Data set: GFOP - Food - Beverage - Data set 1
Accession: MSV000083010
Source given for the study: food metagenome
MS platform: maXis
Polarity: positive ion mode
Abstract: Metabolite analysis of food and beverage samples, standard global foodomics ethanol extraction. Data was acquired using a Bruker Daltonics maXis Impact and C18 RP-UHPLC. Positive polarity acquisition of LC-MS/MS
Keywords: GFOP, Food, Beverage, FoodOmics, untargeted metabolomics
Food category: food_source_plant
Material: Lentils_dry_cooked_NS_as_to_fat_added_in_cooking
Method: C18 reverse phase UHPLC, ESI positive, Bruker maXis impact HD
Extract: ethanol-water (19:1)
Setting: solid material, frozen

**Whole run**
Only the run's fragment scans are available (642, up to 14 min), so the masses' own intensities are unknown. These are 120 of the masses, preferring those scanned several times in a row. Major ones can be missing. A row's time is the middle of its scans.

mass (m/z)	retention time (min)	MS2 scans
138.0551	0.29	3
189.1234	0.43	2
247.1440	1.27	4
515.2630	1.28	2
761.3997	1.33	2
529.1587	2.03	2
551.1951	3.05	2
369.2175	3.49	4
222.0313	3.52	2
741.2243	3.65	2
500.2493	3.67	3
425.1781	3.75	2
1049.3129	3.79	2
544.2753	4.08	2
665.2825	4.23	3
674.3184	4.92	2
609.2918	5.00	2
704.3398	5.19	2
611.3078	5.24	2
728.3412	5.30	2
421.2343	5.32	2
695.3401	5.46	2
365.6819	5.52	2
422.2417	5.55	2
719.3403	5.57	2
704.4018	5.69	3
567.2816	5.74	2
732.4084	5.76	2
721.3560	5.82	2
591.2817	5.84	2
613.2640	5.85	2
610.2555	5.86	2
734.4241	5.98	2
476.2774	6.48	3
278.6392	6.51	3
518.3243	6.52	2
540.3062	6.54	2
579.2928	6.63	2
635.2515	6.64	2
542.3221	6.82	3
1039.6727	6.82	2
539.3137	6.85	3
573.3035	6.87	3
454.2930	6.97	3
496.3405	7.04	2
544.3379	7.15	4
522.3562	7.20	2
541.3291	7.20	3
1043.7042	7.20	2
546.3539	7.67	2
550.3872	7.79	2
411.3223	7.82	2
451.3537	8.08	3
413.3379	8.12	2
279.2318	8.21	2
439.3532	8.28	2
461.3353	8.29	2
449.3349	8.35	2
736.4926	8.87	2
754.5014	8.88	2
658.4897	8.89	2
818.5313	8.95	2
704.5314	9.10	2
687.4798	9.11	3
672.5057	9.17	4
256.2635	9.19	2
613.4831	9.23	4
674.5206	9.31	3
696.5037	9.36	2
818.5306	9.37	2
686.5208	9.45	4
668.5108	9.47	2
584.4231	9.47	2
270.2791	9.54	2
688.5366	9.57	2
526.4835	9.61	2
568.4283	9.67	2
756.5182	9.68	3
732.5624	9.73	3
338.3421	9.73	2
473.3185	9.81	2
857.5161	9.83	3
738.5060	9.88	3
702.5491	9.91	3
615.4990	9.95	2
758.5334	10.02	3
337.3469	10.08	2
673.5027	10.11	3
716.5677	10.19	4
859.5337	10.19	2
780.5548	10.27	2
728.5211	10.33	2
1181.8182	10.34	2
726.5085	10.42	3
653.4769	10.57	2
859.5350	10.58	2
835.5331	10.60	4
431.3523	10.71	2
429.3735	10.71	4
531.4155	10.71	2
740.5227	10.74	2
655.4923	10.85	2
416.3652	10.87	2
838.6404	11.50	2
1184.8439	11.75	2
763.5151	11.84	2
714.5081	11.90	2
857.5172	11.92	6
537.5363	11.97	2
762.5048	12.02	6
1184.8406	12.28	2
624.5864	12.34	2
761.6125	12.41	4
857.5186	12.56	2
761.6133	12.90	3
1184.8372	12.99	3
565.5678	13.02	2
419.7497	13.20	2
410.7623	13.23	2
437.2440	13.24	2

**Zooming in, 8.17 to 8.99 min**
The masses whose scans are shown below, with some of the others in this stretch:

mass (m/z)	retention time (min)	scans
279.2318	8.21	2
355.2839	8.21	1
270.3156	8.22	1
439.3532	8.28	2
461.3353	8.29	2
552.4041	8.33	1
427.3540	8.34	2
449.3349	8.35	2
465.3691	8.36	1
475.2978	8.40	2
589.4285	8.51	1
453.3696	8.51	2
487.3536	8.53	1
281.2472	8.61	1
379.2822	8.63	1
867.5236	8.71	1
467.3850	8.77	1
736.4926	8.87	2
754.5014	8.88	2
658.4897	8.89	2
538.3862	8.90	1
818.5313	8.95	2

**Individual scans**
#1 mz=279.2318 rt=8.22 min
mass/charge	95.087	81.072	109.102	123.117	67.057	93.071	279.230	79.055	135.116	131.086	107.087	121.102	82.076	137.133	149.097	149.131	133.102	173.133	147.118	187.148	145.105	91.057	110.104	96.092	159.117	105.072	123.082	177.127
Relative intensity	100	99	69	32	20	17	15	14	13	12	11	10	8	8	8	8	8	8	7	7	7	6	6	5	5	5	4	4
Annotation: Probably FA 18:3, C18H30O2, as [M+H]+.
Peak formulas, by exact mass:
- 79.055 C6H7+
- 93.071 C7H9+ (loss of C11H22O2)
- 95.087 C7H11+ (loss of C11H20O2)
- 107.087 C8H11+ (loss of C10H20O2)
- 109.102 C8H13+ (loss of C10H18O2)
- 121.102 C9H13+ (loss of C9H18O2)
- 123.117 C9H15+ (loss of C9H16O2)
- 131.086 C10H11+
- 133.102 C10H13+ (loss of C8H18O2)
- 137.133 C10H17+ (loss of C8H14O2)
- 147.118 C11H15+ (loss of C7H16O2)
- 149.097 C10H13O+ (loss of C8H18O)
- 279.230 precursor

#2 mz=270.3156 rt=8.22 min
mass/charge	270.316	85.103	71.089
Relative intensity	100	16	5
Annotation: Composition C18H40N+; not identified further. This scan alone may not settle the call.

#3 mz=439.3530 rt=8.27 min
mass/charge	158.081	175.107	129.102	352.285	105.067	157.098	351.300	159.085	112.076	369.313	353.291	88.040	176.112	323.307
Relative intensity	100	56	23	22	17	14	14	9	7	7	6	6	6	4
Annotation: Likely formula C25H46N2O4 ([M+H]+, ion C25H47N2O4+). Class: Carboxylic acids and derivatives.
Peak formulas, by exact mass:
- 88.040 C3H6NO2+
- 105.067 C3H9N2O2+
- 112.076 C6H10NO+
- 129.102 C6H13N2O+
- 157.098 C7H13N2O2+
- 158.081 C7H12NO3+
- 323.307 C20H39N2O+ (loss of C5H8O3)
- 352.285 C21H38NO3+ (loss of C4H9NO)
- 369.313 C21H41N2O3+ (loss of C4H6O)

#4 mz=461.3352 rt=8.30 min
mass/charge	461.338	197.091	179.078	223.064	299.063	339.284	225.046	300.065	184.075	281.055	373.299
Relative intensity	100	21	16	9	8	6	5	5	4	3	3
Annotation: Elutes with scan 3, and the two masses fit one molecule, C25H46N2O4, as [M+H]+ there and [M+Na]+ here. That would make the ion C25H46N2NaO4+.

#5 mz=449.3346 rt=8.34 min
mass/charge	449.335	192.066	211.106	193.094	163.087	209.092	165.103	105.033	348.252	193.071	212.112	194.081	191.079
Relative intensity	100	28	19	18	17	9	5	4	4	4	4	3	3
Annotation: Ion formula probably C24H46N2NaO4+.

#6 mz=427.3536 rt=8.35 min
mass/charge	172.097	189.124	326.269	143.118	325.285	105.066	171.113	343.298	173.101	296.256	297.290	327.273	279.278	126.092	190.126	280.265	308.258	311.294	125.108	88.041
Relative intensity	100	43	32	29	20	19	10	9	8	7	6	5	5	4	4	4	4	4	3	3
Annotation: [M+H]+ of C24H46N2O4; a weak lead is 6-(dodecanoylamino)-2-(hexanoylamino)hexanoic acid, CCCCCCCCCCCC(=O)NCCCCC(NC(=O)CCCCC)C(=O)O or something close to it. Class: Carboxylic acids and derivatives.
Peak formulas, by exact mass:
- 105.066 C3H9N2O2+
- 126.092 C7H12NO+
- 143.118 C7H15N2O+
- 172.097 C8H14NO3+
- 189.124 C8H17N2O3+
- 280.265 C18H34NO+ (loss of C6H13NO3)
- 297.290 C18H37N2O+ (loss of C6H10O3)
- 325.285 C19H37N2O2+ (loss of C5H10O2)
- 343.298 C19H39N2O3+ (loss of C5H8O)

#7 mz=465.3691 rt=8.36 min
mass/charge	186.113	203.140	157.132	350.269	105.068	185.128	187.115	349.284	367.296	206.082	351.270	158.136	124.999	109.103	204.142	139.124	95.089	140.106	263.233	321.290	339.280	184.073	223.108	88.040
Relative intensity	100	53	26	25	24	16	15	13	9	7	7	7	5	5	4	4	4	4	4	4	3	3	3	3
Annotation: Composition C27H49N2O4+; not identified further.
Peak formulas, by exact mass:
- 124.999 C4HN2O3+
- 139.124 C8H15N2+
- 186.113 C9H16NO3+
- 203.140 C9H19N2O3+
- 206.082 C11H12NO3+
- 350.269 C21H36NO3+ (loss of C6H13NO)
- 351.270 C25H35O+
- 367.296 C21H39N2O3+ (loss of C6H10O)

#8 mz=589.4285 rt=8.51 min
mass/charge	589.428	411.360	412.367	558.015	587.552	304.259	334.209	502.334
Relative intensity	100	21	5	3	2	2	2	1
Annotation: Likely formula C30H62O9 ([M+Na]+, ion C30H62NaO9+). This ion alone may not settle the call.

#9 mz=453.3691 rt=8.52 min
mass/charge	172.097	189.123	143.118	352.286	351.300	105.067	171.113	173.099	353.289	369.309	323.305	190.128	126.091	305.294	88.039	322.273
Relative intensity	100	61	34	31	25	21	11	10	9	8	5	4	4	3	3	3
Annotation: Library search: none. Ranked ion formulas (unconfirmed): C26H49N2O4+ 0.75. The first would be C26H48N2O4 as [M+H]+. Under C26H49N2O4+: peaks explained: 352.286 C21H38NO3+, 189.123 C8H17N2O3+, 172.097 C8H14NO3+, 143.118 C7H15N2O+, 105.067 C3H9N2O2+.

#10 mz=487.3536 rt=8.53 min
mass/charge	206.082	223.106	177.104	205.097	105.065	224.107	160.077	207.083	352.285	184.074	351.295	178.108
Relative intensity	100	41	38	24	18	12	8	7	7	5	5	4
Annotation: Likely formula C29H46N2O4 ([M+H]+, ion C29H47N2O4+). Class: Carboxylic acids and derivatives.
Peak formulas, by exact mass:
- 160.077 C10H10NO+
- 177.104 C10H13N2O+
- 206.082 C11H12NO3+
- 352.285 C21H38NO3+ (loss of C8H9NO)
Chance of each structure for C29H46N2O4 [M+H]+:
- CCCCCCCCC=CCCCCCCCC(=O)NC(CCC(=O)Nc1ccccc1)C(=O)O (in silico) 0.13
- other 0.87

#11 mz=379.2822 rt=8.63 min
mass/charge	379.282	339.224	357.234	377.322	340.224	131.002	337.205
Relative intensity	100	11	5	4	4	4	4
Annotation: Composition C21H40NaO4+; not identified further. This ion alone may not settle the call.

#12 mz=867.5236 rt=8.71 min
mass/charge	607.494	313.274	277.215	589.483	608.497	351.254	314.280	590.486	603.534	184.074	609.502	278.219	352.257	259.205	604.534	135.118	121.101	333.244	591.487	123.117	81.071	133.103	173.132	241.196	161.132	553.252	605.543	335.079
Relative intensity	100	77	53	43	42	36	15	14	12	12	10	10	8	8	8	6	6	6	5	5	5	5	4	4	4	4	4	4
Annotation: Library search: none. No confident formula. Small ions: 135.118 C10H15+, 121.101 C9H13+.

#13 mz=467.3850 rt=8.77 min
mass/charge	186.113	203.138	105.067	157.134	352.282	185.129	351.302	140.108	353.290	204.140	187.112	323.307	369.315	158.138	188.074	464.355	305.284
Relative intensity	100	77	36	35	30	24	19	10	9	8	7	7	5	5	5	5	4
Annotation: Ion formula probably C27H51N2O4+.
Peak formulas, by exact mass:
- 105.067 C3H9N2O2+
- 140.108 C8H14NO+
- 157.134 C8H17N2O+
- 185.129 C9H17N2O2+
- 186.113 C9H16NO3+
- 187.112 C13H15O+
- 305.284 C21H37O+ (loss of C6H14N2O3)
- 323.307 C20H39N2O+ (loss of C7H12O3)
- 351.302 C21H39N2O2+ (loss of C6H12O2)
- 369.315 C26H41O+

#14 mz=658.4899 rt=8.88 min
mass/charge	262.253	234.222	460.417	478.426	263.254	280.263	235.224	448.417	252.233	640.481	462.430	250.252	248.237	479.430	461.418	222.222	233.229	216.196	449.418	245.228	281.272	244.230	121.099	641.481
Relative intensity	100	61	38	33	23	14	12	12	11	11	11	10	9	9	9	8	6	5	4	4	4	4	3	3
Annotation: Tentatively the lipid HexCer 30:2;O3 (C36H67NO9, [M+H]+).
Peak formulas, by exact mass:
- 216.196 C12H26NO2+
- 222.222 C15H28N+
- 234.222 C16H28N+
- 248.237 C17H30N+
- 252.233 C16H30NO+
- 262.253 C18H32N+
- 448.417 C29H54NO2+
- 460.417 C30H54NO2+ (loss of C6H14O7)
- 462.430 C30H56NO2+ (loss of C6H12O7)
- 478.426 C30H56NO3+ (loss of C6H12O6)
- 640.481 C36H66NO8+ (loss of H2O)

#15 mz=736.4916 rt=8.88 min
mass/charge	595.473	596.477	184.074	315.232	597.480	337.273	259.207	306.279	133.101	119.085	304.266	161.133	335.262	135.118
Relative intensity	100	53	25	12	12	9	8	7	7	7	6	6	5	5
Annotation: Composition C41H71NO8P+; not identified further.

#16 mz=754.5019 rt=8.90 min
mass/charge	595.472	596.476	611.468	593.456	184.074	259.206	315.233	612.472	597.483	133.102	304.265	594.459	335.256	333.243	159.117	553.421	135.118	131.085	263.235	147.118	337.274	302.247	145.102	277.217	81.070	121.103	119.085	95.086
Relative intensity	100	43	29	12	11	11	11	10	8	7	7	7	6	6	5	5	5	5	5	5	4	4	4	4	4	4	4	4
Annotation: Ion formula probably C41H73NO9P+. This ion alone may not settle the call.
Peak formulas, by exact mass:
- 81.070 C6H9+
- 121.103 C9H13+
- 131.085 C10H11+
- 133.102 C10H13+
- 135.118 C10H15+
- 145.102 C11H13+
- 147.118 C11H15+
- 159.117 C12H15+
- 184.074 C5H15NO4P+
- 259.206 C18H27O+
- 277.217 C18H29O2+
- 304.265 C20H34NO+
- 315.233 C21H31O2+
- 333.243 C21H33O3+
- 337.274 C21H37O3+

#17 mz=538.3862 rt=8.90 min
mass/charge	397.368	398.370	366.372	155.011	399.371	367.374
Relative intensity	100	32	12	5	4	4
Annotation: lysophosphatidylethanolamine; LPE 22:0; C27H56NO7P; [M+H]+.
Peak formulas, by exact mass:
- 155.011 C3H8O5P+
- 397.368 C25H49O3+ (loss of C2H8NO4P)

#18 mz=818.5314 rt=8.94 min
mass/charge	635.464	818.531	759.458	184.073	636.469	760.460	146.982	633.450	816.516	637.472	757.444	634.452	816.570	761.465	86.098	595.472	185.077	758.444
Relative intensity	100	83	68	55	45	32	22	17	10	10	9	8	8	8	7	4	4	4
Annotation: Likely formula C44H78NO9P ([M+Na]+, ion C44H78NNaO9P+).
Peak formulas, by exact mass:
- 86.098 C5H12N+
- 146.982 C2H5NaO4P+
- 759.458 C41H69NaO9P+ (loss of C3H9N)
- 818.531 precursor

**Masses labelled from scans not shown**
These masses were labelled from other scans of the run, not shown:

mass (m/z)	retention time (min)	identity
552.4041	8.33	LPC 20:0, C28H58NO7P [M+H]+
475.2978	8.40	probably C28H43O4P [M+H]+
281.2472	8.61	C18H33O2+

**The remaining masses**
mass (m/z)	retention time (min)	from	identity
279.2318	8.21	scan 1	likely FA 18:3, C18H30O2 [M+H]+
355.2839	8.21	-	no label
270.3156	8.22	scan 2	probably C18H40N+
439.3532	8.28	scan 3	probably C25H46N2O4 [M+H]+
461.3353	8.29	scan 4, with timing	probably [M+Na]+ of the molecule that gives 439.3532 (C25H46N2O4)
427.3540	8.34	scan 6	tentatively 6-(dodecanoylamino)-2-(hexanoylamino)hexanoic acid or an isomer, C24H46N2O4 [M+H]+
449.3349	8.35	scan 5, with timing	probably [M+Na]+ of the molecule that gives 427.3540 (C24H46N2O4)
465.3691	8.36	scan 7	C27H49N2O4+
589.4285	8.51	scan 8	probably C30H62O9 [M+Na]+
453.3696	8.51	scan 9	no label
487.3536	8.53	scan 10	probably C29H46N2O4 [M+H]+
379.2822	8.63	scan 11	probably C21H40NaO4+
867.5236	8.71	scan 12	no label
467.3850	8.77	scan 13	tentatively C27H51N2O4+
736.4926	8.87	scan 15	probably C41H71NO8P+
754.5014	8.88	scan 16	tentatively C41H73NO9P+
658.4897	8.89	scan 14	tentatively HexCer 30:2;O3, C36H67NO9 [M+H]+
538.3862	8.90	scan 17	LPE 22:0, C27H56NO7P [M+H]+
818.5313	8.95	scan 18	probably C44H78NO9P [M+Na]+

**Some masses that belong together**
- At 8.28 min, 2 masses probably come from one molecule, C25H46N2O4: 439.3532 [M+H]+ and 461.3353 [M+Na]+.
- At 8.34 min, 2 masses probably come from one molecule, tentatively 6-(dodecanoylamino)-2-(hexanoylamino)hexanoic acid or an isomer (C24H46N2O4): 427.3540 [M+H]+ and 449.3349 [M+Na]+.